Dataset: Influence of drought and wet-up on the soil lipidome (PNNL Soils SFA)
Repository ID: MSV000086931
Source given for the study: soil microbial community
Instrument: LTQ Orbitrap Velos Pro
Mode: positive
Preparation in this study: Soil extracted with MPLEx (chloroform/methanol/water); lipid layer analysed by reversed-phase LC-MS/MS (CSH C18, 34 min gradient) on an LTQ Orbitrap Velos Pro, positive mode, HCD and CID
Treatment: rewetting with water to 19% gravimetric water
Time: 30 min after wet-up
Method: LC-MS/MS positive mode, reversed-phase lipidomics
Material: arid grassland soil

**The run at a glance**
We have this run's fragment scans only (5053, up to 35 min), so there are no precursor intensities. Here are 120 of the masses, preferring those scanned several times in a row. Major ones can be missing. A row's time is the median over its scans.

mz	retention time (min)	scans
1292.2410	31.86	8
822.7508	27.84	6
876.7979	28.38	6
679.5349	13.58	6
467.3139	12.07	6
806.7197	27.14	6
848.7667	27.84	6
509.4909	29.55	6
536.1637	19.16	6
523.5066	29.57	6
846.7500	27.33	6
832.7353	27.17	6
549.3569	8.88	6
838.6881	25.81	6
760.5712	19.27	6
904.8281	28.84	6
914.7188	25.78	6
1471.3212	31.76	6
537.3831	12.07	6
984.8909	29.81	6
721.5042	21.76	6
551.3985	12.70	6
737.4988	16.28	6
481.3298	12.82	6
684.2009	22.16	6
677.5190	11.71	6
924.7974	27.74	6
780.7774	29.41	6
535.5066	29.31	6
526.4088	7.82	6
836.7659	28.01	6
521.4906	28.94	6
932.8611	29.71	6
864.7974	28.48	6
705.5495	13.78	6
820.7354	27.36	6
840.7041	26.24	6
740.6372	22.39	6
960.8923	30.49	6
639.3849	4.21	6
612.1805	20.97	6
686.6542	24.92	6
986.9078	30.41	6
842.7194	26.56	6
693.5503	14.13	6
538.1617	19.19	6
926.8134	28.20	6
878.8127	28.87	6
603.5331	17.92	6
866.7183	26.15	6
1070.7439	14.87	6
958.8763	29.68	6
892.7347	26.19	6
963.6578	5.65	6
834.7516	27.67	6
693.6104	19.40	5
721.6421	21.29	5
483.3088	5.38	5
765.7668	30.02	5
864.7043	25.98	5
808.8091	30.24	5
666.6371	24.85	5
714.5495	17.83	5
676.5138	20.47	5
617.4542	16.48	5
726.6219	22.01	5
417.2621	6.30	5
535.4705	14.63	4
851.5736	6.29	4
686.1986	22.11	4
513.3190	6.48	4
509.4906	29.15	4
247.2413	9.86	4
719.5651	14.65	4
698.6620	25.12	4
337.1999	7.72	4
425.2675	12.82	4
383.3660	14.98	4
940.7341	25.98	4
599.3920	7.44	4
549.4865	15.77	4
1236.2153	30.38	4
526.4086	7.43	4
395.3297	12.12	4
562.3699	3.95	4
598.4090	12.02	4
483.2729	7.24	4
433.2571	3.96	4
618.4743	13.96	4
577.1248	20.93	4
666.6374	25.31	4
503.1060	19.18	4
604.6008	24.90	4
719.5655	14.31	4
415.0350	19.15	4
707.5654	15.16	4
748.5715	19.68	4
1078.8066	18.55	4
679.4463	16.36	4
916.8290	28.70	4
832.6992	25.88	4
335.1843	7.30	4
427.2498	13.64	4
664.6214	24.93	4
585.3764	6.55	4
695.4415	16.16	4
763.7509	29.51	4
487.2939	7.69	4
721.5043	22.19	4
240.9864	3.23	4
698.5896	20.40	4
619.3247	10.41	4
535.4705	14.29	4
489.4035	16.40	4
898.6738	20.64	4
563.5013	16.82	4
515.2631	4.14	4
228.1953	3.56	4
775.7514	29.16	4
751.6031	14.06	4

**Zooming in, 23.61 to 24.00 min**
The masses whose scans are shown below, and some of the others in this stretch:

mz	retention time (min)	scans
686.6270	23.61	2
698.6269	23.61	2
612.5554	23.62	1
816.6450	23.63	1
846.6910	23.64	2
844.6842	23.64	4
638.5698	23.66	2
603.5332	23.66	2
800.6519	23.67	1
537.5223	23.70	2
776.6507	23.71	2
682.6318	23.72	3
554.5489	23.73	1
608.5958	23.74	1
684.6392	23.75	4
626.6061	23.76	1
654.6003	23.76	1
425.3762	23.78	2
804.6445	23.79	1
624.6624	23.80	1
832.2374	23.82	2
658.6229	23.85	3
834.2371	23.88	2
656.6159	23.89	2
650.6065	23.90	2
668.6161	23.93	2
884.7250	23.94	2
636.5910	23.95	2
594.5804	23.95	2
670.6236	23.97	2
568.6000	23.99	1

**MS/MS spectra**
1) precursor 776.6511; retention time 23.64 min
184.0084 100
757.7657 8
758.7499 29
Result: Ion formula probably C44H91NO7P+. This scan alone may not settle the call.

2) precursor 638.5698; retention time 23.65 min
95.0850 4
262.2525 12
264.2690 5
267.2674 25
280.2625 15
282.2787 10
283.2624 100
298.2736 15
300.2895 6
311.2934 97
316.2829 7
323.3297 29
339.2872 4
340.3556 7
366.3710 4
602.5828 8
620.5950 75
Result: Ion formula probably C39H76NO5+.
Peak assignments:
  95.0850 = C7H11+
  262.2525 = C18H32N+
  267.2674 = C18H35O+
  280.2625 = C18H34NO+
  282.2787 = C18H36NO+
  283.2624 = C18H35O2+
  298.2736 = C18H36NO2+
  300.2895 = C18H38NO2+
  311.2934 = C20H39O2+
  316.2829 = C18H38NO3+
  323.3297 = C22H43O+
  339.2872 = C21H39O3+
  340.3556 = C22H46NO+
  366.3710 = C24H48NO+

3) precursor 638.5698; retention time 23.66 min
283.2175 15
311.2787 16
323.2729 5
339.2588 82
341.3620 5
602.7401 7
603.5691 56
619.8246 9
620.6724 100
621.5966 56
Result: Ion formula probably C39H76NO5+. This scan alone may not settle the call. Some main peaks are unassigned, so the spectrum may be mixed.

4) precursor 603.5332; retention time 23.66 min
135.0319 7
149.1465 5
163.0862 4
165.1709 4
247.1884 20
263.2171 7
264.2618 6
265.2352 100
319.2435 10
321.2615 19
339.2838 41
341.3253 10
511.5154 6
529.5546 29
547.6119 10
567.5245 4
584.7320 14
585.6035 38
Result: The ion is C39H71O4+. This scan alone may not settle the call. Some main peaks are unassigned, so the spectrum may be mixed.

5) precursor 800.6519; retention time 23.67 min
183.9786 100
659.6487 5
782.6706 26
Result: Ion formula probably C46H91NO7P+.

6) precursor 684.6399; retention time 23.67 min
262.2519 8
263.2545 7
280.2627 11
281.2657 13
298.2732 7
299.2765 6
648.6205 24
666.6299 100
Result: Precursor loses H2O to 666.6299, 2 H2O to 648.6205.

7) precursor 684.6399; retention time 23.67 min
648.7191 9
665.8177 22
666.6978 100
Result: Reads as inorganic or metal-containing ion. Estimated probability 0.80.

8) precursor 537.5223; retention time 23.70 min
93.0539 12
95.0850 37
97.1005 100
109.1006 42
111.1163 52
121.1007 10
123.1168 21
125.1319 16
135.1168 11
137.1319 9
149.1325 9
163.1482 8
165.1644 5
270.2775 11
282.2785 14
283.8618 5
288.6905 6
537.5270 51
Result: Ion C35H69O3+, likely [M+H]+ of C35H68O3; structure open. Estimated probability 0.80.
Peak assignments:
  93.0539 = C3H9O3+
  95.0850 = C7H11+
  97.1005 = C7H13+
  109.1006 = C8H13+
  111.1163 = C8H15+
  121.1007 = C9H13+
  123.1168 = C9H15+
  125.1319 = C9H17+
  135.1168 = C10H15+
  137.1319 = C10H17+
  149.1325 = C11H17+
  163.1482 = C12H19+
  537.5270 = precursor

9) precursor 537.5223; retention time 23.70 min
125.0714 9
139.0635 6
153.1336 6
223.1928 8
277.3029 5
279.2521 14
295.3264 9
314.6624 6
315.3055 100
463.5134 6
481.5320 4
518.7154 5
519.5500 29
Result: Ion formula probably C35H69O3+. This scan alone may not settle the call. Some main peaks are unassigned, so the spectrum may be mixed.

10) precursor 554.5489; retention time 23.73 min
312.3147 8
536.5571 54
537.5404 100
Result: Ion formula probably C35H72NO3+. Some main peaks are unassigned, so the spectrum may be mixed.

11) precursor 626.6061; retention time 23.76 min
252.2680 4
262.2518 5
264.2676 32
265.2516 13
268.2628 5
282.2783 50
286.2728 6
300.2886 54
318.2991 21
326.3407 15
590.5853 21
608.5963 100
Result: A weak lead: Cer 39:0;O3, C39H79NO4, [M+H]+. Estimated probability 0.61.
Peak assignments:
  252.2680 = C17H34N+
  262.2518 = C18H32N+
  264.2676 = C18H34N+
  265.2516 = C18H33O+
  268.2628 = C17H34NO+
  282.2783 = C18H36NO+
  286.2728 = C17H36NO2+
  300.2886 = C18H38NO2+
  318.2991 = C18H40NO3+
  326.3407 = C21H44NO+
  590.5853 = C39H76NO2+
  608.5963 = C39H78NO3+

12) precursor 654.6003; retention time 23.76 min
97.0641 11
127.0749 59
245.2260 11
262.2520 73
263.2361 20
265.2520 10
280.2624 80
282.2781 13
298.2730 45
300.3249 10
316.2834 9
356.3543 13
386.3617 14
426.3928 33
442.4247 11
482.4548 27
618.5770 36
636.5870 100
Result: The ion is C40H80NO5+. Estimated probability 1.00. Likely class: Sphingolipids.
Peak assignments:
  97.0641 = C6H9O+
  127.0749 = C7H11O2+
  245.2260 = C18H29+
  262.2520 = C18H32N+
  263.2361 = C18H31O+
  265.2520 = C18H33O+
  280.2624 = C18H34NO+
  282.2781 = C18H36NO+
  298.2730 = C18H36NO2+
  300.3249 = C19H42NO+
  316.2834 = C18H38NO3+
  386.3617 = C23H48NO3+
  426.3928 = C26H52NO3+
  442.4247 = C27H56NO3+
  482.4548 = C30H60NO3+

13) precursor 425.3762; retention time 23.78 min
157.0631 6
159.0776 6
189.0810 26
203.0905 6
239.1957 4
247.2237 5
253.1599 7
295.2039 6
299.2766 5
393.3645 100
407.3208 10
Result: The ion is C30H49O+. This scan alone may not settle the call. Some main peaks are unassigned, so the spectrum may be mixed.

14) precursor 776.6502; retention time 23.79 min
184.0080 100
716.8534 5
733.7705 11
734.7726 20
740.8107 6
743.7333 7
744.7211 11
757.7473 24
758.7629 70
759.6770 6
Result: Ion formula probably C44H91NO7P+. This scan alone may not settle the call.

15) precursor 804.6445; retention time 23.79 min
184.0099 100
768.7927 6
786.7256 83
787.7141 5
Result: Ion formula probably C45H91NO8P+.

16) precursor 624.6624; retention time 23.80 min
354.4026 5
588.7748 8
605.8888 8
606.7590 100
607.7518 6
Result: Reads as inorganic or metal-containing ion. This scan alone may not settle the call. Estimated probability 0.78.

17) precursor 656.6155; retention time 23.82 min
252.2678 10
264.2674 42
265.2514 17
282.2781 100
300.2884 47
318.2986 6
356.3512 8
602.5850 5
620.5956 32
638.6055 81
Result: A weak lead: Cer 40:0;O4, C40H81NO5, [M+H]+. Estimated probability 0.55.
Peak assignments:
  252.2678 = C17H34N+
  264.2674 = C18H34N+
  265.2514 = C18H33O+
  282.2781 = C18H36NO+
  300.2884 = C18H38NO2+
  318.2986 = C18H40NO3+
  356.3512 = C22H46NO2+
  602.5850 = C40H76NO2+
  620.5956 = C40H78NO3+
  638.6055 = C40H80NO4+

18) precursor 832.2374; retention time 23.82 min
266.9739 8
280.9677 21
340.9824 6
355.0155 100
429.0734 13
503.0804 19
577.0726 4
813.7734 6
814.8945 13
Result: Reads as siloxane background ion. This scan alone may not settle the call. Estimated probability 0.93.

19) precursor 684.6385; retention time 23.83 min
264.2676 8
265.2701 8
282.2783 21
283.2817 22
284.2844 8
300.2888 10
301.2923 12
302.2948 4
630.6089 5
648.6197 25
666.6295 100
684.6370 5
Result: The ion is C42H84NO5+. The selected precursor is its M+2 isotope peak.

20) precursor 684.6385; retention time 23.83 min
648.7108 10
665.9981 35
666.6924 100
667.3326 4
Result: The ion is C42H84NO5+. The selected precursor is its M+2 isotope peak.

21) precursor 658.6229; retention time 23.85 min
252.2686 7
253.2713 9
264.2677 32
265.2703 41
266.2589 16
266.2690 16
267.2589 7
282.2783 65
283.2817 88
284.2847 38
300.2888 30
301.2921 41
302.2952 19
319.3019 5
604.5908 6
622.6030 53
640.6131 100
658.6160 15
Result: Ion formula probably C40H82NO5+. The selected precursor is its M+2 isotope peak.

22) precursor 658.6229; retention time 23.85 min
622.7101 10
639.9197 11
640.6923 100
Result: The ion is C40H82NO5+. The selected precursor is its M+2 isotope peak.

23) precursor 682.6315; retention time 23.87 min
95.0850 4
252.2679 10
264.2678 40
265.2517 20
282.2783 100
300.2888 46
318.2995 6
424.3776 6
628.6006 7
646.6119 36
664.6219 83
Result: A weak lead: Cer 42:1;O4, C42H83NO5, [M+H]+. Estimated probability 0.55.
Peak assignments:
  95.0850 = C7H11+
  252.2679 = C17H34N+
  264.2678 = C18H34N+
  265.2517 = C18H33O+
  282.2783 = C18H36NO+
  300.2888 = C18H38NO2+
  318.2995 = C18H40NO3+
  424.3776 = C26H50NO3+
  628.6006 = C42H78NO2+
  646.6119 = C42H80NO3+
  664.6219 = C42H82NO4+

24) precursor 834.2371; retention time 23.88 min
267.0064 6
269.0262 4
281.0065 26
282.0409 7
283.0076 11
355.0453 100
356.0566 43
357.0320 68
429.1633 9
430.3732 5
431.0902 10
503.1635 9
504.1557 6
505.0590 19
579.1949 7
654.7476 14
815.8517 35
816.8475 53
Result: Reads as siloxane background ion. This scan alone may not settle the call. Estimated probability 0.93.

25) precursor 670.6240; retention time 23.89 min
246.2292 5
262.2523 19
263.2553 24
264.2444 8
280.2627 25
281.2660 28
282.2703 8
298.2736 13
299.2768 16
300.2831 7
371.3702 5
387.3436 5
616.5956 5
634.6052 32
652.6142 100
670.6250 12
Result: Precursor loses H2O to 652.6142, 2 H2O to 634.6052. Candidate ion formulas, none certain: C41H85NO3P+ 0.16.

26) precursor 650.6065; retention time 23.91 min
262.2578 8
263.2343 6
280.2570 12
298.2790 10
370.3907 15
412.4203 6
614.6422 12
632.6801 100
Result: The ion is C41H80NO4+. This scan alone may not settle the call. Some main peaks are unassigned, so the spectrum may be mixed.

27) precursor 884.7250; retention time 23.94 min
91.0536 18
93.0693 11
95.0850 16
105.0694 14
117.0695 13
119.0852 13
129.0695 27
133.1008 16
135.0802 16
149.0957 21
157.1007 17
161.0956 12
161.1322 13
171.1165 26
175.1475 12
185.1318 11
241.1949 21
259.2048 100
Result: Ion formula probably C55H98NO7+. Estimated probability 0.52.
Peak assignments:
  91.0536 = C7H7+
  93.0693 = C7H9+
  95.0850 = C7H11+
  105.0694 = C8H9+
  117.0695 = C9H9+
  119.0852 = C9H11+
  129.0695 = C10H9+
  133.1008 = C10H13+
  135.0802 = C9H11O+
  149.0957 = C10H13O+
  157.1007 = C12H13+
  161.0956 = C11H13O+
  161.1322 = C12H17+
  171.1165 = C13H15+
  175.1475 = C13H19+
  185.1318 = C14H17+
  241.1949 = C18H25+
  259.2048 = C18H27O+

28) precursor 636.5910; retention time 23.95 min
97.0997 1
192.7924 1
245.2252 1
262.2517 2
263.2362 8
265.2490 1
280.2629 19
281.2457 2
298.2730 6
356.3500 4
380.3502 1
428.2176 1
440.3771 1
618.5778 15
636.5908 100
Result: Likely the lipid Cer 40:2;O3 (C40H77NO4, [M+H]+). Estimated probability 0.80.
Peak assignments:
  245.2252 = C18H29+
  262.2517 = C18H32N+
  263.2362 = C18H31O+
  280.2629 = C18H34NO+
  281.2457 = C18H33O2+
  298.2730 = C18H36NO2+
  356.3500 = C22H46NO2+
  380.3502 = C24H46NO2+
  618.5778 = C40H76NO3+
  636.5908 = precursor

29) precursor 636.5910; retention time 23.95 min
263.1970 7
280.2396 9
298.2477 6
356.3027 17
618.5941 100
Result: The ion is C40H78NO4+. This scan alone may not settle the call.

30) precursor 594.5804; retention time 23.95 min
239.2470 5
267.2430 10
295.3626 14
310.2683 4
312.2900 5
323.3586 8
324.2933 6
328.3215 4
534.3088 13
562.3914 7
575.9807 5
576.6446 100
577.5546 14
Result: Ion formula probably C38H76NO3+. This scan alone may not settle the call.

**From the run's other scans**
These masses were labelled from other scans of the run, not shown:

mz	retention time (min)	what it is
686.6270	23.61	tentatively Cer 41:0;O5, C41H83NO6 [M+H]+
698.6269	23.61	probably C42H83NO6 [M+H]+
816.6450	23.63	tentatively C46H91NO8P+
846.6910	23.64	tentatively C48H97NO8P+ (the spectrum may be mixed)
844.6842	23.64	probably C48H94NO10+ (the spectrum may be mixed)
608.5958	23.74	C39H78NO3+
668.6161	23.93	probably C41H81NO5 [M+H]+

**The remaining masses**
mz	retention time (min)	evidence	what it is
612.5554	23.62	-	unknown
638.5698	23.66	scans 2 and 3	tentatively C39H76NO5+
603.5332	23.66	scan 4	probably C39H71O4+ (the spectrum may be mixed)
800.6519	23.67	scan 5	tentatively C46H91NO7P+
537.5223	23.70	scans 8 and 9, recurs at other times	probably C35H68O3 [M+H]+ (perhaps background, or a peak's tail)
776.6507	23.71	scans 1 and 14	tentatively C44H91NO7P+
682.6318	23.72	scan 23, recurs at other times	tentatively Cer 42:1;O4, C42H83NO5 [M+H]+ (perhaps background, or a peak's tail)
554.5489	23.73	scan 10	tentatively C35H72NO3+ (the spectrum may be mixed)
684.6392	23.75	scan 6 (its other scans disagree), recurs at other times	unknown (perhaps background, or a peak's tail)
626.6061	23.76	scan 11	tentatively Cer 39:0;O3, C39H79NO4 [M+H]+
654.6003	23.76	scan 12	C40H80NO5+
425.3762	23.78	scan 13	probably C30H49O+ (the spectrum may be mixed)
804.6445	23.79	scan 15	tentatively C45H91NO8P+
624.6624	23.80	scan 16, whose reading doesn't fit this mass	unknown
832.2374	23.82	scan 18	probably a siloxane background ion
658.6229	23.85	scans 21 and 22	perhaps an isotope peak of C40H82NO5+
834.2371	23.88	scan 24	probably a siloxane background ion
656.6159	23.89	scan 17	tentatively Cer 40:0;O4, C40H81NO5 [M+H]+
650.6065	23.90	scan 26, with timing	probably [M+H-H2O]+ of the molecule that gives 668.6161 (C41H81NO5)
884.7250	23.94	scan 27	tentatively C55H98NO7+
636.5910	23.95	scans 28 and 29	likely Cer 40:2;O3, C40H77NO4 [M+H]+
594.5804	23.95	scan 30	tentatively C38H76NO3+
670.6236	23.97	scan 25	unknown
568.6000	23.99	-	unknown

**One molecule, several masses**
- At 23.93 min, 2 masses probably come from one molecule, C41H81NO5: 668.6161 [M+H]+ and 650.6065 [M+H-H2O]+.